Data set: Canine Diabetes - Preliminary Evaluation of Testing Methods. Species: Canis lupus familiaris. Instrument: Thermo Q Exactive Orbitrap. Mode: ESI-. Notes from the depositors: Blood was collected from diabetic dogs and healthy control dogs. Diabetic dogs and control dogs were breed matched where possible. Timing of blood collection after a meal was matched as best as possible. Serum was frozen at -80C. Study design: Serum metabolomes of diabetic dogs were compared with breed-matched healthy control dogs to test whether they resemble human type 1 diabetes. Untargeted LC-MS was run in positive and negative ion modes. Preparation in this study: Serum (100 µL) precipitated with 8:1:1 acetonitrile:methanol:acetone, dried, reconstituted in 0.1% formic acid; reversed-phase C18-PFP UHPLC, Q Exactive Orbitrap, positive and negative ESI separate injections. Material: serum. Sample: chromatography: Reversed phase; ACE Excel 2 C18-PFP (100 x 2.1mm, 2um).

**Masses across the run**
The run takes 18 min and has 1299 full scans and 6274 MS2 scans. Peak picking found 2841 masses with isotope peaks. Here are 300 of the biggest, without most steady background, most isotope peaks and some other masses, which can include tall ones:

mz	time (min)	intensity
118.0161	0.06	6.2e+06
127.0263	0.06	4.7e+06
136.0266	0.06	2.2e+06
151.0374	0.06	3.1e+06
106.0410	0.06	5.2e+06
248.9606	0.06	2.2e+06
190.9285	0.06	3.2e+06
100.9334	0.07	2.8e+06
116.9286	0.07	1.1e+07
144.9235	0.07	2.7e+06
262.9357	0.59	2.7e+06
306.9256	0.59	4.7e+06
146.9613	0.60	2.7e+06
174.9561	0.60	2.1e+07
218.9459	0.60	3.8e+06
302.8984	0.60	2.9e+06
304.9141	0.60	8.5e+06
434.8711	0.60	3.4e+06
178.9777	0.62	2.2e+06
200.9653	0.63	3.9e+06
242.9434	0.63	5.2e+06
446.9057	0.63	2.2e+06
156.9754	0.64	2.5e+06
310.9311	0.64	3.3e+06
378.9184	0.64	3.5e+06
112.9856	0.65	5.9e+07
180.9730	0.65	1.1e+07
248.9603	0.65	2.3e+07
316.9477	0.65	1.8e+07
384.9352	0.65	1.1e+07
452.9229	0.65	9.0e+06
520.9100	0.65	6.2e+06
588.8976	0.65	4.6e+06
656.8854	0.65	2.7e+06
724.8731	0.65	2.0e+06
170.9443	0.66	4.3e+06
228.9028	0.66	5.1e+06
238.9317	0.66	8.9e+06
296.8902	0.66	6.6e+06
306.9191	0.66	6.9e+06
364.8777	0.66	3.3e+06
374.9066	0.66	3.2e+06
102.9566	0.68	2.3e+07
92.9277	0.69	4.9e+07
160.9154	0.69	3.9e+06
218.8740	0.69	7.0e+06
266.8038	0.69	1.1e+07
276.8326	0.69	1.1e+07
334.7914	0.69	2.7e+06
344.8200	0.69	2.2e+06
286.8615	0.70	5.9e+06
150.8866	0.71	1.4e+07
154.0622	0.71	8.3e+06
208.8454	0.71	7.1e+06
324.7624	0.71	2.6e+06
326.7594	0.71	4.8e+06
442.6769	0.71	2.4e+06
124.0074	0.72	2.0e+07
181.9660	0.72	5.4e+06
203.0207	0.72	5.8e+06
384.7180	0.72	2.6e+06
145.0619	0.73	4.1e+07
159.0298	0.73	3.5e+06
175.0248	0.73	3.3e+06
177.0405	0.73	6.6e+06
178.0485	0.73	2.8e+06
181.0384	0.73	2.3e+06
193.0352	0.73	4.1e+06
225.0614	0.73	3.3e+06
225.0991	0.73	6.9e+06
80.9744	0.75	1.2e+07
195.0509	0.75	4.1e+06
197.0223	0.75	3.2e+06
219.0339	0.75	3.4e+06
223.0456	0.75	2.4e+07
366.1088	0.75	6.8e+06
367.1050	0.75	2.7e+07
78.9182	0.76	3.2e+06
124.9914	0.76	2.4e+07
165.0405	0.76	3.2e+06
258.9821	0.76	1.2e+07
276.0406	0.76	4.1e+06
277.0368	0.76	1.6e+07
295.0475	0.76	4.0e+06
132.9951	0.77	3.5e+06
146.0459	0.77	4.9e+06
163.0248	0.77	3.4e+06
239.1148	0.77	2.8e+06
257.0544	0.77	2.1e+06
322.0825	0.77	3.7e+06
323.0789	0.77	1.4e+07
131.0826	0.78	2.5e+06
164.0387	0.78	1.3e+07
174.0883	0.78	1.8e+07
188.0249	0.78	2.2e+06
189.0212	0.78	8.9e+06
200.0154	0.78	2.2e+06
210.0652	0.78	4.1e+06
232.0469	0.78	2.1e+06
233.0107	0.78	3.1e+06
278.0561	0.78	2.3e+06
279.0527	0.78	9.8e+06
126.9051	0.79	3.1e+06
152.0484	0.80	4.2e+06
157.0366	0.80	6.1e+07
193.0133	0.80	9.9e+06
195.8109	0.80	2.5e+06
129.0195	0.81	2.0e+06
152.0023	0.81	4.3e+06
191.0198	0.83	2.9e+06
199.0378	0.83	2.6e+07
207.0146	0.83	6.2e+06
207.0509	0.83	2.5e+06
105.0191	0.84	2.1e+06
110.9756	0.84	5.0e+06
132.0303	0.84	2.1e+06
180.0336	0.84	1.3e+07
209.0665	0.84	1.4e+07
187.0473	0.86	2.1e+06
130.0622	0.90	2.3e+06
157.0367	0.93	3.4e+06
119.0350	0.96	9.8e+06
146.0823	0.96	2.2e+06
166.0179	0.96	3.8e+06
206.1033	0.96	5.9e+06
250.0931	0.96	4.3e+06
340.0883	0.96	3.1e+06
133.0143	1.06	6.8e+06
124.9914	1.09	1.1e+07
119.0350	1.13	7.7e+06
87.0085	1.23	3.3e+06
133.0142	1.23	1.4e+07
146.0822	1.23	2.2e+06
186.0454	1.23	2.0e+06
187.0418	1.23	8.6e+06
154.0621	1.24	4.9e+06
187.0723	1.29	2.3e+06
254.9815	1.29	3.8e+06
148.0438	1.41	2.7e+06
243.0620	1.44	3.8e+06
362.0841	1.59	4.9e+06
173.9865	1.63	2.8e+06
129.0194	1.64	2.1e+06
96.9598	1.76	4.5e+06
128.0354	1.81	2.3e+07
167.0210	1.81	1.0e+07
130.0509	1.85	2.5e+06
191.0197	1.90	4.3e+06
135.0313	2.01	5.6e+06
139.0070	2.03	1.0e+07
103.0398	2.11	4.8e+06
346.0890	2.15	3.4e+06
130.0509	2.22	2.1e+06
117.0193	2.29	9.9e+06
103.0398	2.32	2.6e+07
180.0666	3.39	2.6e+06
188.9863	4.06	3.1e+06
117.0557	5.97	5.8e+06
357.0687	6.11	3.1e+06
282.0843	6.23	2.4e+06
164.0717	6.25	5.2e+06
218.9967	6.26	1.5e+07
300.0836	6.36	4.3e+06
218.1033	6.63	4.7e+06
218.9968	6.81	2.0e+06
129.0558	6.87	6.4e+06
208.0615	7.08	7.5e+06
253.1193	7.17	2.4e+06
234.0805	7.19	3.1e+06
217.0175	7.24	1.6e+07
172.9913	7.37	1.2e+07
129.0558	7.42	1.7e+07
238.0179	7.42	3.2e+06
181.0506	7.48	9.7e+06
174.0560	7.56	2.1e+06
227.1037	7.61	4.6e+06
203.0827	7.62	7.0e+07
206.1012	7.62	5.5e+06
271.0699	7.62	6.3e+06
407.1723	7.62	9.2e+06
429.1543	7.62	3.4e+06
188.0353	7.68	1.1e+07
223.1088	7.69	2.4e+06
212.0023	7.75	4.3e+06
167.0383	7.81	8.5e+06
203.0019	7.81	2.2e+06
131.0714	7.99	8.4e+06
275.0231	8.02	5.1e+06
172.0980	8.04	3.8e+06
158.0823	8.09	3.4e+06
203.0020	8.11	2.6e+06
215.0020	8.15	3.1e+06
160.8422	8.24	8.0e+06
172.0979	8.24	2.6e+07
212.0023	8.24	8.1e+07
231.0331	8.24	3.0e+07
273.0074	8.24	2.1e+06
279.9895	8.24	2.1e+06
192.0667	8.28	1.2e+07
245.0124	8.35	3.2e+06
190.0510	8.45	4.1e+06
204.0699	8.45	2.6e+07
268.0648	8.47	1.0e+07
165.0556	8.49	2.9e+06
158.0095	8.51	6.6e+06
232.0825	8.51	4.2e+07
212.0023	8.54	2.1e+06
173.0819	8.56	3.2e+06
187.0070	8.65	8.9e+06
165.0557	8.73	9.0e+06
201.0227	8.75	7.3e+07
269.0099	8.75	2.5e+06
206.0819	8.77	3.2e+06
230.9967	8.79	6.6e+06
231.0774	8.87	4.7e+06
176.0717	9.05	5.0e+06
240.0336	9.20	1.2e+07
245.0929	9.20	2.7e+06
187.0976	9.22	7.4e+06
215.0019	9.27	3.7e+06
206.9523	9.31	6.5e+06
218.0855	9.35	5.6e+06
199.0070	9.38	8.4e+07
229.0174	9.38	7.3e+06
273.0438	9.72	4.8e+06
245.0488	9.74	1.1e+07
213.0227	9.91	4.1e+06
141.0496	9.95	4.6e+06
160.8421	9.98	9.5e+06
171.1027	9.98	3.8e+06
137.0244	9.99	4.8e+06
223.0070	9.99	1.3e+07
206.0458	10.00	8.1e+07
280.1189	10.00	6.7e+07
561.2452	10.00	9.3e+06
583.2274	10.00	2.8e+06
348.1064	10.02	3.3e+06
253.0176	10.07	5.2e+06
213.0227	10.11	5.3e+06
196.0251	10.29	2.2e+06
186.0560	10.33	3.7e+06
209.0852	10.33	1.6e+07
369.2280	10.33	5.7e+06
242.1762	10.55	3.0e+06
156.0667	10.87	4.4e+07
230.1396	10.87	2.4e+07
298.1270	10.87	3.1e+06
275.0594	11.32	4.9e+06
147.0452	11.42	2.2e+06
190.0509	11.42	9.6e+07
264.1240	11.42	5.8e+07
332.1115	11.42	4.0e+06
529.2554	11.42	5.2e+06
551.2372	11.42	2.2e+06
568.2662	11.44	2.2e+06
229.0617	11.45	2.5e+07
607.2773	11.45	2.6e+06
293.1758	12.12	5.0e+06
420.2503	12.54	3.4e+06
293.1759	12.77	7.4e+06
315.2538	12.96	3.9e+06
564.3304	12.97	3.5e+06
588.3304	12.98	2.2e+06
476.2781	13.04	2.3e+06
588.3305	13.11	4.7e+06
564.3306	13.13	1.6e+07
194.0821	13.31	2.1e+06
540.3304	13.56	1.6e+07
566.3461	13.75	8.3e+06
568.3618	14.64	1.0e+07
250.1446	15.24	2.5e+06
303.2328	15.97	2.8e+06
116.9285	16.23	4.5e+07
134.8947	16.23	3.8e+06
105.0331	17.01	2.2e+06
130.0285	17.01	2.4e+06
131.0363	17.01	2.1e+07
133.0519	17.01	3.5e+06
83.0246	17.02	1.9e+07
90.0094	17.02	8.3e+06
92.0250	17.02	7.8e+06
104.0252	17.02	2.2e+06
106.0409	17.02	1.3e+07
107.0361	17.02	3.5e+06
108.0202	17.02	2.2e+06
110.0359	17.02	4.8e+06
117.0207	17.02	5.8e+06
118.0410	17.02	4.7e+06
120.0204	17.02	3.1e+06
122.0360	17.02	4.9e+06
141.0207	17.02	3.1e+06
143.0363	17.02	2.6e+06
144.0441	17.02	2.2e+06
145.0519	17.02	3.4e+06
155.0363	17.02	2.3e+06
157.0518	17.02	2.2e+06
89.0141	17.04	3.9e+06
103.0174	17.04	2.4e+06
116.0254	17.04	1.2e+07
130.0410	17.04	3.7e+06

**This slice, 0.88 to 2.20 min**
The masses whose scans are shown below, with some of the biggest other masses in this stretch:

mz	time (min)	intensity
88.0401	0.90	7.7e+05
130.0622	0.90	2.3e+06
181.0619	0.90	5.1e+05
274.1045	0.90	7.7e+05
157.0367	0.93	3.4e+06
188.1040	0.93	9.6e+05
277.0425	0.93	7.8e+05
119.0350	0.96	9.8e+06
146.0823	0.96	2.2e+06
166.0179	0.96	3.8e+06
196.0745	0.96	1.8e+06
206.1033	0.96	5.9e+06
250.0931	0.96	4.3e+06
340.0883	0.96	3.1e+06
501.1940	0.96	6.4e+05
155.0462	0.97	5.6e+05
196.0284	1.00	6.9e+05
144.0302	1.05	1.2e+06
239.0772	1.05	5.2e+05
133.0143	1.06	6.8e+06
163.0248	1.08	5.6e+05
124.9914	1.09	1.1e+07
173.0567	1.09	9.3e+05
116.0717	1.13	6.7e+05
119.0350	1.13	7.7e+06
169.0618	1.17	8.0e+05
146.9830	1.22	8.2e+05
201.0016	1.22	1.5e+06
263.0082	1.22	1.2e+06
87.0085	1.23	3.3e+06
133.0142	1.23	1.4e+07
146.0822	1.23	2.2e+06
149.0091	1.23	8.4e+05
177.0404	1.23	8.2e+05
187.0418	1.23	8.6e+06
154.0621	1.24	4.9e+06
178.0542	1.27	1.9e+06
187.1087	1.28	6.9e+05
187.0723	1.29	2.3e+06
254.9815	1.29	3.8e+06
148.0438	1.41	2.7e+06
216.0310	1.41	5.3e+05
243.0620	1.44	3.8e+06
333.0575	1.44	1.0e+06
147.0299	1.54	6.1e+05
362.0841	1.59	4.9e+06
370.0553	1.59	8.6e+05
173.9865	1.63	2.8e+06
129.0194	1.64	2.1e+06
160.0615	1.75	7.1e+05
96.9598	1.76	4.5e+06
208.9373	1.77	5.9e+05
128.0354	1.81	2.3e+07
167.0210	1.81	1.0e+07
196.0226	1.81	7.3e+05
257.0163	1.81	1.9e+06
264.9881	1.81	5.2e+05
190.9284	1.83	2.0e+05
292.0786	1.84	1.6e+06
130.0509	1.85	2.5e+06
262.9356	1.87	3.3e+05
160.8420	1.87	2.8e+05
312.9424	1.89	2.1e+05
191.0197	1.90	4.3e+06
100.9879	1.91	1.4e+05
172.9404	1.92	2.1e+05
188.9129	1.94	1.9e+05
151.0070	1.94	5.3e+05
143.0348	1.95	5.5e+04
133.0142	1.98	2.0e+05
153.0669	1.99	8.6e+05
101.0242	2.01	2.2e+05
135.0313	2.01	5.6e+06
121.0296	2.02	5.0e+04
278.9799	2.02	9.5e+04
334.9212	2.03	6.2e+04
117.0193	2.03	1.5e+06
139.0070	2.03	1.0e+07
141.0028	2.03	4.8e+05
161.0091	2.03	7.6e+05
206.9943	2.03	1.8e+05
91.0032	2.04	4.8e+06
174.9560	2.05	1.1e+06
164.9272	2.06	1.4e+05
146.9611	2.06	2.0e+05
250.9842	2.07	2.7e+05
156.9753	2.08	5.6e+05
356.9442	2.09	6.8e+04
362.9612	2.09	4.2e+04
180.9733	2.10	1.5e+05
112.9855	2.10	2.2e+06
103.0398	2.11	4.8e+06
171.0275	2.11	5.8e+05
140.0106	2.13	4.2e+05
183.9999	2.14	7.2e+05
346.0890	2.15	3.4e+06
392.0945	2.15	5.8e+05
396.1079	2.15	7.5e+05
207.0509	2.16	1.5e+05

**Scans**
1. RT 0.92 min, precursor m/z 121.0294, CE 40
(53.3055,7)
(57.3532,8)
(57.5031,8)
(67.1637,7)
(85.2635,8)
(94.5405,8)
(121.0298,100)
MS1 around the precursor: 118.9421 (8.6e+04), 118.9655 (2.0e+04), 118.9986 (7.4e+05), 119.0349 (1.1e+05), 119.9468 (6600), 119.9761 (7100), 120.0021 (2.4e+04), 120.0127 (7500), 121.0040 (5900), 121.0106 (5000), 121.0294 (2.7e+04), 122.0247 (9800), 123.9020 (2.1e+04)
Composition C7H5O2-; not identified further. Possibly formed in the source.

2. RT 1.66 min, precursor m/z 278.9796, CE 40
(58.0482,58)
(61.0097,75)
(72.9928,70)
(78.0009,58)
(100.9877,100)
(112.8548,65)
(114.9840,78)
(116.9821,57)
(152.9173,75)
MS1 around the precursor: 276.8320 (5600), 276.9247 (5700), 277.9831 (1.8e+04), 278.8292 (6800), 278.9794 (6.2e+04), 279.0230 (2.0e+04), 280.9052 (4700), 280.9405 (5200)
Likely inorganic or metal-containing ion. A better scan would help confirm this. Confidence 0.78.

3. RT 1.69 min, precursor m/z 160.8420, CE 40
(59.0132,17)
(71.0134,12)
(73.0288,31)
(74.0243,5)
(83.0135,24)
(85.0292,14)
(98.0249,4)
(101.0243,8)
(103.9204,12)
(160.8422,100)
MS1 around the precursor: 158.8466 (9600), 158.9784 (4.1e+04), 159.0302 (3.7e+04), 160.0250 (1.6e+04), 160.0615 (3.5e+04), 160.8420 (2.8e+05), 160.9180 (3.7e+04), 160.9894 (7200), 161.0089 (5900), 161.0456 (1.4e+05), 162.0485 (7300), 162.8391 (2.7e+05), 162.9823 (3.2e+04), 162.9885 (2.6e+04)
Not annotated.

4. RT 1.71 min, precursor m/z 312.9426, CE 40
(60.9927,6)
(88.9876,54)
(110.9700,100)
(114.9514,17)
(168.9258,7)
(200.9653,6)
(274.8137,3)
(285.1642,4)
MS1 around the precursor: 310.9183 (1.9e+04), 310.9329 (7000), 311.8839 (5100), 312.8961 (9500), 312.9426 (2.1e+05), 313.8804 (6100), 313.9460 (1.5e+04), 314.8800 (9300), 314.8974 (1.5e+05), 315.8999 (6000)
Likely inorganic or metal-containing ion. Confidence 0.80.

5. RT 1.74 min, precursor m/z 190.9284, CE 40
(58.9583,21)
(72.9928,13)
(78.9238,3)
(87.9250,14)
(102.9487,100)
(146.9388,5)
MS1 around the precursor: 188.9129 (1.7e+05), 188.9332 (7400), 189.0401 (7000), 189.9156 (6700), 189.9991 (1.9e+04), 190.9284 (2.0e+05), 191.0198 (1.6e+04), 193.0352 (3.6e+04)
Likely inorganic or metal-containing ion. Confidence 0.80.

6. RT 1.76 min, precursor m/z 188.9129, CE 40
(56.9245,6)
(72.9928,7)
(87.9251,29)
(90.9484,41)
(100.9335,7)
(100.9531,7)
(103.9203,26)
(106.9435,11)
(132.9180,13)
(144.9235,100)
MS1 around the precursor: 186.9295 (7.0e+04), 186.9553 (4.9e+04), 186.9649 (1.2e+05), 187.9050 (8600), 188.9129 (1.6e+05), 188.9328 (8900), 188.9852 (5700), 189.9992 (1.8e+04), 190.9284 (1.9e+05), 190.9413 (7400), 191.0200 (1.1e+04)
Likely inorganic or metal-containing ion. Confidence 0.80.

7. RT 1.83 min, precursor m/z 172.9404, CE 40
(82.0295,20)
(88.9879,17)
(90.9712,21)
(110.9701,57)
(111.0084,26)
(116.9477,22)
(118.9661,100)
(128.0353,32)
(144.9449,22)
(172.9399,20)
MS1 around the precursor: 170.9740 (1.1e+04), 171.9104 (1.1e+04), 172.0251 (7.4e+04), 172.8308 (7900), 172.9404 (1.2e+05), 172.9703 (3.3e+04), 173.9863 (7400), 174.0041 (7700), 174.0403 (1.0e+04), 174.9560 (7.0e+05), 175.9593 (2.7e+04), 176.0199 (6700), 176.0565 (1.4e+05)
Likely inorganic or metal-containing ion. Confidence 0.80.

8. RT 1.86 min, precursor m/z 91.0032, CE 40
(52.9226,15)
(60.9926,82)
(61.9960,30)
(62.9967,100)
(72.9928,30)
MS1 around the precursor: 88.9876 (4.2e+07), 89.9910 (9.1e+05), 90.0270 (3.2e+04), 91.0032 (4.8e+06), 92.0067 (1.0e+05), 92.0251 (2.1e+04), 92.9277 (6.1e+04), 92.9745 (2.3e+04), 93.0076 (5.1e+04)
Precursor loses H2O to 72.9928, CH2O to 60.9926.

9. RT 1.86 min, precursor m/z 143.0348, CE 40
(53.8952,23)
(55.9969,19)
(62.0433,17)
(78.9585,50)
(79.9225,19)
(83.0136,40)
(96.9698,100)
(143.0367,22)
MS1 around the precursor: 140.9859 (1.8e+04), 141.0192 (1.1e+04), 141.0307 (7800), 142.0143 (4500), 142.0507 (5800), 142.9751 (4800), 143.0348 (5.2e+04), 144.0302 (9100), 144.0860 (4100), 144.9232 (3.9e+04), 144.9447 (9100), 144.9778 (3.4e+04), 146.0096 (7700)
Best ion formula, uncertain: C6H7O4-. Much of the strong signal is not assigned to this ion.

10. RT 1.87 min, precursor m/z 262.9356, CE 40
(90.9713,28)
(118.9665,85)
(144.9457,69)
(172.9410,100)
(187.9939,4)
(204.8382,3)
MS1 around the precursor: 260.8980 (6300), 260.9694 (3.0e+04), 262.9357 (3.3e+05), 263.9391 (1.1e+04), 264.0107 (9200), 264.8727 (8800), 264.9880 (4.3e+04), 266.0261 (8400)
Likely inorganic or metal-containing ion. Confidence 0.80.

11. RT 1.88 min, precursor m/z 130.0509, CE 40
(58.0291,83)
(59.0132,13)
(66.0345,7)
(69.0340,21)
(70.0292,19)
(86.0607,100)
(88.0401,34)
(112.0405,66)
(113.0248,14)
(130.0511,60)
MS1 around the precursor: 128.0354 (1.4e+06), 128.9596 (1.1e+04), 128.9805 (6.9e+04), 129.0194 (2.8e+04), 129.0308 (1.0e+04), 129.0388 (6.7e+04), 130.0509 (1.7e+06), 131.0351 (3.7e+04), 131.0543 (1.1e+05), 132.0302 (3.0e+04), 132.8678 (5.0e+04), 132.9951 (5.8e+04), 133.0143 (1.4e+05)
Composition C5H8NO3-; not identified further. Confidence 1.00.
Peak assignments:
- m/z 58.0291 C2H4NO- (C3H4O2 lost)
- m/z 59.0132 C2H3O2- (C3H5NO lost)
- m/z 66.0345 C4H4N- (CH2O2 + H2O lost)
- m/z 69.0340 C4H5O- (CH3NO2 lost)
- m/z 70.0292 C3H4NO- (C2H4O2 lost)
- m/z 86.0607 C4H8NO- (CO2 lost)
- m/z 88.0401 C3H6NO2- (C2H2O lost)
- m/z 112.0405 C5H6NO2- (H2O lost)
- m/z 113.0248 C5H5O3- (NH3 lost)
- m/z 130.0511 precursor

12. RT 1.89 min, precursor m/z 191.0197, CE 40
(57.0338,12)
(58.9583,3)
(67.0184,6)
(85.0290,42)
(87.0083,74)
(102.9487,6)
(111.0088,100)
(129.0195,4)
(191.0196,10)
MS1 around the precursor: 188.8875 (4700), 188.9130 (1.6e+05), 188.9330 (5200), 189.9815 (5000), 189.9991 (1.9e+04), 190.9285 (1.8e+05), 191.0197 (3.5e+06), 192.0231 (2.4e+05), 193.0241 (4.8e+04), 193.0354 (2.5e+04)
[M-H]- of Citric acid (C6H8O7); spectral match. O=C(O)CC(O)(CC(=O)O)C(=O)O. (Organic acids and derivatives / Carboxylic acids and derivatives).
Peak assignments:
- m/z 57.0338 C3H5O-
- m/z 67.0184 C4H3O-
- m/z 85.0290 C4H5O2-
- m/z 87.0083 C3H3O3-
- m/z 111.0088 C5H3O3- (CH4O4 lost)
- m/z 129.0195 C5H5O4- (CH2O3 lost)
- m/z 191.0196 precursor

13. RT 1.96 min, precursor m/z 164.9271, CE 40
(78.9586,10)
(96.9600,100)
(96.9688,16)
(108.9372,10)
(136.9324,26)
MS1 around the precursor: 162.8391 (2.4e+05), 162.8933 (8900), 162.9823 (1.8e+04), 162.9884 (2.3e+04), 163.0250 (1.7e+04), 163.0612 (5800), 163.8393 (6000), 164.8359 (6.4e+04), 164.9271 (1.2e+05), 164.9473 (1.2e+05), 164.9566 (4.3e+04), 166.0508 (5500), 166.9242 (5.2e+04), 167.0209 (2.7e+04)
Likely inorganic or metal-containing ion. Confidence 0.80. The spectrum may be mixed.

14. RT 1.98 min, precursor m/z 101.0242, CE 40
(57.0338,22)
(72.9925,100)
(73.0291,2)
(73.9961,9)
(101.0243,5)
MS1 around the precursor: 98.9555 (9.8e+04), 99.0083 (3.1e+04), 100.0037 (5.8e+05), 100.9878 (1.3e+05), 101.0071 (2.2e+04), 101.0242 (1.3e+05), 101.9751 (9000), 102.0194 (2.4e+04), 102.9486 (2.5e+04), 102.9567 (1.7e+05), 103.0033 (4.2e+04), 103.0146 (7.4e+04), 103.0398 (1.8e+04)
Best ion formula, uncertain: C4H5O3-. Confidence 0.67. The spectrum may be mixed.
Peak assignments:
- m/z 57.0338 C3H5O- (CO2 lost)
- m/z 72.9925 C2HO3- (C2H4 lost)
- m/z 101.0243 precursor

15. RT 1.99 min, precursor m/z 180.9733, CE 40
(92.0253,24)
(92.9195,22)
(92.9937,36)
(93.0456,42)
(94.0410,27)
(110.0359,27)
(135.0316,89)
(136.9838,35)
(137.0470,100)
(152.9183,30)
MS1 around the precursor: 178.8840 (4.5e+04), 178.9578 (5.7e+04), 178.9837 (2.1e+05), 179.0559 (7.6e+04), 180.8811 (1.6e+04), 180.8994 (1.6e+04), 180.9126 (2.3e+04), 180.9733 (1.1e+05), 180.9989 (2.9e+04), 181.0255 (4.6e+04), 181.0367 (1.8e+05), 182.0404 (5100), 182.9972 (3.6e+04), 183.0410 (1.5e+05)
Likely inorganic or metal-containing ion. A better scan would help confirm this. Confidence 0.78. The spectrum may be mixed.

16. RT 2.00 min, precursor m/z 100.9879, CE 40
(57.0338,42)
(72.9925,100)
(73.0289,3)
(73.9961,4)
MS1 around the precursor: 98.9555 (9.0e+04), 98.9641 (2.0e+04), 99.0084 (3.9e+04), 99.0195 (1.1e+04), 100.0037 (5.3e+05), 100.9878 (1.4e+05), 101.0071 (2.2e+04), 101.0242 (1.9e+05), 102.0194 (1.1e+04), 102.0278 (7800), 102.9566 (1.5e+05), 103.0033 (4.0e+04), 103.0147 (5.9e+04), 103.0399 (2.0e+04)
Best ion formula, uncertain: C3HO4-. Another ion of the same compound would help confirm this. Confidence 0.79. The spectrum may be mixed.
Peak assignments:
- m/z 72.9925 C2HO3- (CO lost)

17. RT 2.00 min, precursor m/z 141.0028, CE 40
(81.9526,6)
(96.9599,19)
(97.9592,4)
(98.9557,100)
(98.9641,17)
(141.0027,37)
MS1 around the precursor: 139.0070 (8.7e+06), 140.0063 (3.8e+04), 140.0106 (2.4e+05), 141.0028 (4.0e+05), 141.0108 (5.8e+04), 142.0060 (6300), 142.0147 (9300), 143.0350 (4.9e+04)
Likely inorganic or metal-containing ion. Confidence 0.80.

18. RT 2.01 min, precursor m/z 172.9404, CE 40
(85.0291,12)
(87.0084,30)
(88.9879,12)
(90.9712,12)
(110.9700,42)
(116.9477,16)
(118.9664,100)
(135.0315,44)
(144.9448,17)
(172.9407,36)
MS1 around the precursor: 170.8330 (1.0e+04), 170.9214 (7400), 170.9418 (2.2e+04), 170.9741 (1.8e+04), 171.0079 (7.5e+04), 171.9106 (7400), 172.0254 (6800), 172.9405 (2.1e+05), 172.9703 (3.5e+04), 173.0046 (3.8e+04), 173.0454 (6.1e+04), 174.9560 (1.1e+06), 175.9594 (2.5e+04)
Likely inorganic or metal-containing ion. A better scan would help confirm this. Confidence 0.78.

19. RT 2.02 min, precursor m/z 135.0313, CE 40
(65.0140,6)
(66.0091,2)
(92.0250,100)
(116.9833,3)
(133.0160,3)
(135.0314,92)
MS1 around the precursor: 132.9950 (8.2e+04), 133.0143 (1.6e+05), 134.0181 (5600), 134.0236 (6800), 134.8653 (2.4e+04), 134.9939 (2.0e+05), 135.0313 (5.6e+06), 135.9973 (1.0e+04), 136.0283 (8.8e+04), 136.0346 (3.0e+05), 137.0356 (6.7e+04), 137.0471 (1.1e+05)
Composition C5H3N4O-; not identified further. Confidence 1.00. Class: Imidazopyrimidines.
Peak assignments:
- m/z 65.0140 C3HN2- (C2H2N2O lost)
- m/z 92.0250 C4H2N3- (HNCO lost)
- m/z 135.0314 precursor

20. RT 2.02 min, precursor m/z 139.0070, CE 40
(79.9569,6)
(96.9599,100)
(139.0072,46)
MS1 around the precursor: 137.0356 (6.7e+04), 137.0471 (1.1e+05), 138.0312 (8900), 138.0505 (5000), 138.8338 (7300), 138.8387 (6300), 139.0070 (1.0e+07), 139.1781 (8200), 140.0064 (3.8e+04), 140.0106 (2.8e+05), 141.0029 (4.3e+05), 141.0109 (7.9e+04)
Ion C3H7O4S-, likely [M-H]- of C3H8O4S; structure open. Confidence 0.84.
Possible structures for C3H8O4S [M-H]- (probability):
- 0.24 propan-2-yl hydrogen sulfate, CC(C)OS(=O)(=O)O
- 0.21 propyl hydrogen sulfate, CCCOS(=O)(=O)O
- 0.05 2-hydroxypropane-1-sulfonic acid, CC(O)CS(=O)(=O)O
- 0.50 not listed
Peak assignments:
- m/z 96.9599 HO4S- (C3H6 lost)
- m/z 139.0072 precursor

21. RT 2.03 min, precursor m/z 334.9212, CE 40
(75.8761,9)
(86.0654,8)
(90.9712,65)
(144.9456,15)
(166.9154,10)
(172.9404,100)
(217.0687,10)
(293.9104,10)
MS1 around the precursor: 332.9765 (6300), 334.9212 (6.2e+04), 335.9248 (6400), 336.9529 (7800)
Likely inorganic or metal-containing ion. Confidence 0.80.

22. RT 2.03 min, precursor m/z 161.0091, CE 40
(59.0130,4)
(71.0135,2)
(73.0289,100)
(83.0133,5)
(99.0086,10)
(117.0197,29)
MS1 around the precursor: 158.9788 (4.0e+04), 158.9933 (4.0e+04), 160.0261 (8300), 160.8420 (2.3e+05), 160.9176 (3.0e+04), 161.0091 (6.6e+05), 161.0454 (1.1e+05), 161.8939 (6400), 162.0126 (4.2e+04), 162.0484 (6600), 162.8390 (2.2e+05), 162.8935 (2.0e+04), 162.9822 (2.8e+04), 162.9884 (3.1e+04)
Composition C5H5O6-; not identified further. Confidence 1.00.
Peak assignments:
- m/z 73.0289 C3H5O2- (C2O4 lost)
- m/z 83.0133 C4H3O2- (CH2O4 lost)
- m/z 99.0086 C4H3O3- (CH2O3 lost)
- m/z 117.0197 C4H5O4- (CO2 lost)

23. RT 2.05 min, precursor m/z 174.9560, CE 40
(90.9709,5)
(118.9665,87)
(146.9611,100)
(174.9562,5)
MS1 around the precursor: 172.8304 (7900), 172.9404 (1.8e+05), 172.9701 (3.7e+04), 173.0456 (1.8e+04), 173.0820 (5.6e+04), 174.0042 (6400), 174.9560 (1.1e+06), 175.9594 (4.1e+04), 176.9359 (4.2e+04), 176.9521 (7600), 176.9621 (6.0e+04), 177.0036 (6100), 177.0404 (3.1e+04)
Likely calcium adduct ion: CaC3H3O6-. Confidence 0.89.

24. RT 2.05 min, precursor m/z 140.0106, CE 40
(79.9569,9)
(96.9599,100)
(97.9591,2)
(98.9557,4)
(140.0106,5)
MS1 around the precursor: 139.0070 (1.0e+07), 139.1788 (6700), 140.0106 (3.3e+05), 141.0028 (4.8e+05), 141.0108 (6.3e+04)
Ion C3H7O4S-, likely [M-H]- of C3H8O4S; structure open. What was isolated is the M+1 isotope of that ion. Confidence 0.74.

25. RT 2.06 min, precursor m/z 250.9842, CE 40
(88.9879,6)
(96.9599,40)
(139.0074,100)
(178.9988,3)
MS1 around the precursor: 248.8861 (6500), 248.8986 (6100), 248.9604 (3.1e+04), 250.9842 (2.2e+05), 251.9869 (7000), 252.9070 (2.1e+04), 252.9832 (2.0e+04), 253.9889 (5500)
Best ion formula, uncertain: C5H8NaO8S-. Another ion of the same compound would help confirm this. Confidence 0.77.
Peak assignments:
- m/z 88.9879 C2HO4-
- m/z 96.9599 HO4S-
- m/z 139.0074 C3H7O4S-

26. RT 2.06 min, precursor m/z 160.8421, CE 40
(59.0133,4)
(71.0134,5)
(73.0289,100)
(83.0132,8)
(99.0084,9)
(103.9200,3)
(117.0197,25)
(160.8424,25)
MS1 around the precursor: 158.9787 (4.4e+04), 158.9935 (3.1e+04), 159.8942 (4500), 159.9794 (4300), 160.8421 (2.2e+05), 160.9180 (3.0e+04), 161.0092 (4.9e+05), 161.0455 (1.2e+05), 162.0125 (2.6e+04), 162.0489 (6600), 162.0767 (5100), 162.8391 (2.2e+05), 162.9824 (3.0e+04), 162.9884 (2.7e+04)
Not annotated. The spectrum may be mixed.

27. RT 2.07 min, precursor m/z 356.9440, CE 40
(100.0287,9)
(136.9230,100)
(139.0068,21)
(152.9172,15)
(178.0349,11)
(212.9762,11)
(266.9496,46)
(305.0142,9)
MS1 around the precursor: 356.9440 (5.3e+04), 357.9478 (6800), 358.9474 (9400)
Likely inorganic or metal-containing ion. Confidence 0.65.

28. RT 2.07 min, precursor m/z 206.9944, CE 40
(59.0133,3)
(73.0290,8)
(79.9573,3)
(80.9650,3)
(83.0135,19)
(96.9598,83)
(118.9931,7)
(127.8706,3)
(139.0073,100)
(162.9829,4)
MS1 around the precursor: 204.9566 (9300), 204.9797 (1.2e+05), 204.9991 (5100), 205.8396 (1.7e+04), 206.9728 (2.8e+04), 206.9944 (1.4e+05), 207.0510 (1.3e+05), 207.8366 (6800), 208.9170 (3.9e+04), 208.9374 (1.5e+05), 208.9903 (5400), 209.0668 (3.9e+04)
Elutes with scan 20, and together they fit one molecule, C3H8O4S, as [M-H]- there and [M-H+HCOONa]- here. That would make the ion C4H8NaO6S-.
Peak assignments:
- m/z 73.0290 C3H5O2-
- m/z 83.0135 C4H3O2-
- m/z 96.9598 HO4S-
- m/z 139.0073 C3H7O4S- (CHNaO2 lost)

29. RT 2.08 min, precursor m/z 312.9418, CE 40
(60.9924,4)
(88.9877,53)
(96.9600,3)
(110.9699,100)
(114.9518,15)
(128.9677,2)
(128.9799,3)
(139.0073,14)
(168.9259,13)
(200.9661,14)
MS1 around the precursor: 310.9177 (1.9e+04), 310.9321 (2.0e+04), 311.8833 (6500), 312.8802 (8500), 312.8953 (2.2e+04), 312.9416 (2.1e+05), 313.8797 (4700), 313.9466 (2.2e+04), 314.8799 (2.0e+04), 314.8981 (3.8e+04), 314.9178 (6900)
Likely inorganic or metal-containing ion. Confidence 0.80.

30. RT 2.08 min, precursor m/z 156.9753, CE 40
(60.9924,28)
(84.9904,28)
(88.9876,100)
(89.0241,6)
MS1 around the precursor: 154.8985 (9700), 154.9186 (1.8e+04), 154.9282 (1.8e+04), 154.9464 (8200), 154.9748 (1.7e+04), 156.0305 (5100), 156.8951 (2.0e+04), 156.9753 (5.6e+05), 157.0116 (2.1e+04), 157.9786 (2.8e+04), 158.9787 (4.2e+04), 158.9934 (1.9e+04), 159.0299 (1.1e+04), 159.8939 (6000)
Likely magnesium adduct ion: MgC5H2O3Na-. Confidence 0.51.

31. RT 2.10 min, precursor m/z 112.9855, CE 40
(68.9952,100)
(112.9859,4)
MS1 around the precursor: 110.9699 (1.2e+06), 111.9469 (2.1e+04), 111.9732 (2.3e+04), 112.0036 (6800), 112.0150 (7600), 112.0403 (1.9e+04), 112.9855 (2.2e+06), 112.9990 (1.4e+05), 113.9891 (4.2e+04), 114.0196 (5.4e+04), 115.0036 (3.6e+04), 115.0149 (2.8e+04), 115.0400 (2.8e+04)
[M-H]- of C2HF3O2, probably Trifluoroacetic acid, O=C(O)C(F)(F)F. Confidence 0.81. Class: Carboxylic acids and derivatives.
Possible structures for C2HF3O2 [M-H]- (probability):
- 0.81 Trifluoroacetic acid, O=C(O)C(F)(F)F
- 0.19 not listed
Peak assignments:
- m/z 68.9952 CF3- (CO2 lost)
- m/z 112.9859 precursor

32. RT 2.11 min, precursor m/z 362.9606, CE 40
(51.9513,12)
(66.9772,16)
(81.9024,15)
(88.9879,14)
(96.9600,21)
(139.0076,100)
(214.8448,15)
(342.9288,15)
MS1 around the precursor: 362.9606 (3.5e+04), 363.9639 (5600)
Likely inorganic or metal-containing ion. Confidence 0.65.

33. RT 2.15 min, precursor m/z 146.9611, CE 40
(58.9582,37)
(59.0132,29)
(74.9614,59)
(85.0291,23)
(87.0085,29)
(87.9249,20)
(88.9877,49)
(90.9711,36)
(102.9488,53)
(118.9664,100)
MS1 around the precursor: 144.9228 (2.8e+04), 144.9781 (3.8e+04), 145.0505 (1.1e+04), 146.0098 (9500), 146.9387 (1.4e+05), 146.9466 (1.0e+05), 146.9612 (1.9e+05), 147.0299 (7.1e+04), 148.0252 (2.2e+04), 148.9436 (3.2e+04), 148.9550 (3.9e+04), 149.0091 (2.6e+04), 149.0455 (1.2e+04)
Likely inorganic or metal-containing ion. Confidence 0.80. The spectrum may be mixed.

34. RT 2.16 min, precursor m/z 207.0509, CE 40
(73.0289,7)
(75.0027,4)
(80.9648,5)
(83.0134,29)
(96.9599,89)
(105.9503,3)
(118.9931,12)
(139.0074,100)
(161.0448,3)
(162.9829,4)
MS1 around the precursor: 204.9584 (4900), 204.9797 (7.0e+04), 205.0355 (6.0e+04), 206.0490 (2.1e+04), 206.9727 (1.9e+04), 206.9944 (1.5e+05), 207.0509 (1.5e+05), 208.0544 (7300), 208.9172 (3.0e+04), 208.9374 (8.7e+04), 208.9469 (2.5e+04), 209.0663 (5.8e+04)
Composition C7H11O7-; not identified further. Much of the strong signal is not assigned to this ion. The spectrum may be mixed.

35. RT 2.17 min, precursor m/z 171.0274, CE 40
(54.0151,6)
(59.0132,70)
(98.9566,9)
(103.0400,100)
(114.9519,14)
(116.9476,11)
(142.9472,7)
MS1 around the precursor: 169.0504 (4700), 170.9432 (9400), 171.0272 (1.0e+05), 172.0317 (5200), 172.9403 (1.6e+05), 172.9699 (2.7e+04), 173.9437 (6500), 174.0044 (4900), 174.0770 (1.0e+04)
Composition C5H8NaO5-; not identified further. Another ion of the same compound would help confirm this. Confidence 0.98.
Peak assignments:
- m/z 59.0132 C2H3O2-
- m/z 103.0400 C4H7O3- (CHNaO2 lost)

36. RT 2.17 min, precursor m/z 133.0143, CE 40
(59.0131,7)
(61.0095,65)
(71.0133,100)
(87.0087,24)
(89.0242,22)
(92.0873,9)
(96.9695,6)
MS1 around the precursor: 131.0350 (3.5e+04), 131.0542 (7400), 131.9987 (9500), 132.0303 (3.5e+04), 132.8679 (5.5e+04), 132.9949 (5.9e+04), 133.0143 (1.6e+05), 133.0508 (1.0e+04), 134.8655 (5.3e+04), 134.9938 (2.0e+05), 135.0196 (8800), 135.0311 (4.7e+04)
Composition C4H5O5-; not identified further. Confidence 1.00.
Peak assignments:
- m/z 59.0131 C2H3O2- (C2H2O3 lost)
- m/z 71.0133 C3H3O2- (CH2O3 lost)
- m/z 87.0087 C3H3O3- (CH2O2 lost)
- m/z 89.0242 C3H5O3- (CO2 lost)

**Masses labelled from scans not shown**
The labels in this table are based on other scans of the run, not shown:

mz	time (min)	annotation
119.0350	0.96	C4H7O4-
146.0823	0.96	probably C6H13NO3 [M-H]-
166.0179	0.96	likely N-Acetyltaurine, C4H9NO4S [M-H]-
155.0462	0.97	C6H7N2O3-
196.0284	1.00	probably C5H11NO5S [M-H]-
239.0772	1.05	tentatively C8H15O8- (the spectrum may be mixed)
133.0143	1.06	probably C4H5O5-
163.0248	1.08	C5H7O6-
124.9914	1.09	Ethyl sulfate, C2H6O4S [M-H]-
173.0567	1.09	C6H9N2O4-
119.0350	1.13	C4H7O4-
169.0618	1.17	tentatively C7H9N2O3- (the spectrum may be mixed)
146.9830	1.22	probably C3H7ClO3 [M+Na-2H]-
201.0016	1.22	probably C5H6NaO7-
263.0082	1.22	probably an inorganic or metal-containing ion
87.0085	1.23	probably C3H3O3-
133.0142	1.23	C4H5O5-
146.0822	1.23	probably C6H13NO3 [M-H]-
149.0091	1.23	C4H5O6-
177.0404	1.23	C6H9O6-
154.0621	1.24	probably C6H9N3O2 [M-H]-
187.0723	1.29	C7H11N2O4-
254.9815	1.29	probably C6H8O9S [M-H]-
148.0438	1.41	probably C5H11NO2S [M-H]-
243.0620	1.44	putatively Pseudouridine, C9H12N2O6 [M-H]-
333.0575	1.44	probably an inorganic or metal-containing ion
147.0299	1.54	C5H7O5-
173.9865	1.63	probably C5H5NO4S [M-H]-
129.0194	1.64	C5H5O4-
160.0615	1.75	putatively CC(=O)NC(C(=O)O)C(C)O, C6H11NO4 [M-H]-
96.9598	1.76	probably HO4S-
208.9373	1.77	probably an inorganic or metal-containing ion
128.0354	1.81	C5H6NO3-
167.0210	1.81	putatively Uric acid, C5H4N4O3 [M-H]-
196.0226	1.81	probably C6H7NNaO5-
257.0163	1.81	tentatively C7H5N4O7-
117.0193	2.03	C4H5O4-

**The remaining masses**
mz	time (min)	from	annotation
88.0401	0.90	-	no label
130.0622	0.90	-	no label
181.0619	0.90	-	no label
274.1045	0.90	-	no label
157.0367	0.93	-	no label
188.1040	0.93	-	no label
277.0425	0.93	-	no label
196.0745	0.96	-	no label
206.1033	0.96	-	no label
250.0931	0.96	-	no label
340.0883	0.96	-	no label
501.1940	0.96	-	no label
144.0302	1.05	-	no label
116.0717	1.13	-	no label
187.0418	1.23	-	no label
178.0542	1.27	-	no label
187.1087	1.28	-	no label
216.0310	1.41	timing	probably [M-H+HCOONa]- of the molecule that gives 148.0438 (C5H11NO2S)
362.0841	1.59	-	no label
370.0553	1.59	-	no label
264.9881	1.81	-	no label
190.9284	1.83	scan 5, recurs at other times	probably an inorganic or metal-containing ion (perhaps background, or a peak's tail)
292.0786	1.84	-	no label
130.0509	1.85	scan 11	C5H8NO3-
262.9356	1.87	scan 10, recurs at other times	probably an inorganic or metal-containing ion (perhaps background, or a peak's tail)
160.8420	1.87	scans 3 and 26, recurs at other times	no label (perhaps background, or a peak's tail)
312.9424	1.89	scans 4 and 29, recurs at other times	probably an inorganic or metal-containing ion (perhaps background, or a peak's tail)
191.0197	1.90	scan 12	putatively Citric acid, C6H8O7 [M-H]-
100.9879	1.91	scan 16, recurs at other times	tentatively C3HO4- (the spectrum may be mixed) (perhaps background, or a peak's tail)
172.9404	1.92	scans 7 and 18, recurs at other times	probably an inorganic or metal-containing ion (perhaps background, or a peak's tail)
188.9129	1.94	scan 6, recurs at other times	probably an inorganic or metal-containing ion (perhaps background, or a peak's tail)
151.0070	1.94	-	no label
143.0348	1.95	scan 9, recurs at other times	tentatively C6H7O4- (the spectrum may be mixed) (perhaps background, or a peak's tail)
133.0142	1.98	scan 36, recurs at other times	C4H5O5- (perhaps background, or a peak's tail)
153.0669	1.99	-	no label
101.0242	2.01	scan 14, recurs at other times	tentatively C4H5O3- (the spectrum may be mixed) (perhaps background, or a peak's tail)
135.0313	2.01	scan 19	C5H3N4O-
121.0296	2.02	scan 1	probably C7H5O2-
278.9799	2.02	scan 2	probably an inorganic or metal-containing ion
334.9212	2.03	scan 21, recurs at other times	probably an inorganic or metal-containing ion (perhaps background, or a peak's tail)
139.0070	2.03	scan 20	probably C3H8O4S [M-H]-
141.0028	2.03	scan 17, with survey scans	probably an isotope peak of 139.0070
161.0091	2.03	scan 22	C5H5O6-
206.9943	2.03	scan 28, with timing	probably [M-H+HCOONa]- of the molecule that gives 139.0070 (C3H8O4S)
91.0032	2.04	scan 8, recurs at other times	no label (perhaps background, or a peak's tail)
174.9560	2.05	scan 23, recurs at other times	probably a calcium adduct ion (perhaps background, or a peak's tail)
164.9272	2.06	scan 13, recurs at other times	probably an inorganic or metal-containing ion (perhaps background, or a peak's tail)
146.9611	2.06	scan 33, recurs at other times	probably an inorganic or metal-containing ion (perhaps background, or a peak's tail)
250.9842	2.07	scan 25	tentatively C5H8NaO8S-
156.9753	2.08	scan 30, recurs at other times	probably a magnesium adduct ion (perhaps background, or a peak's tail)
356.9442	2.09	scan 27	probably an inorganic or metal-containing ion
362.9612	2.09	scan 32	probably an inorganic or metal-containing ion
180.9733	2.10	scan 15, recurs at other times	probably an inorganic or metal-containing ion (perhaps background, or a peak's tail)
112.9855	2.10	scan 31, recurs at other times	likely Trifluoroacetic acid, C2HF3O2 [M-H]-, usually a lab contaminant (perhaps background, or a peak's tail)
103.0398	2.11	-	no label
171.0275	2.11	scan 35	probably C5H8NaO5-
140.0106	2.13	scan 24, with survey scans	probably an isotope peak of 139.0070
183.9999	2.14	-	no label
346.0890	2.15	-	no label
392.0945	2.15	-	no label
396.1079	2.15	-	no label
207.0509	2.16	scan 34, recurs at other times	probably C7H11O7- (the spectrum may be mixed) (perhaps background, or a peak's tail)

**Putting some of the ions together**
- At 1.41 min, 2 masses probably come from one molecule, C5H11NO2S: 148.0438 [M-H]- and 216.0310 [M-H+HCOONa]-.
- At 2.03 min, 2 masses probably come from one molecule, C3H8O4S: 139.0070 [M-H]- and 206.9943 [M-H+HCOONa]-.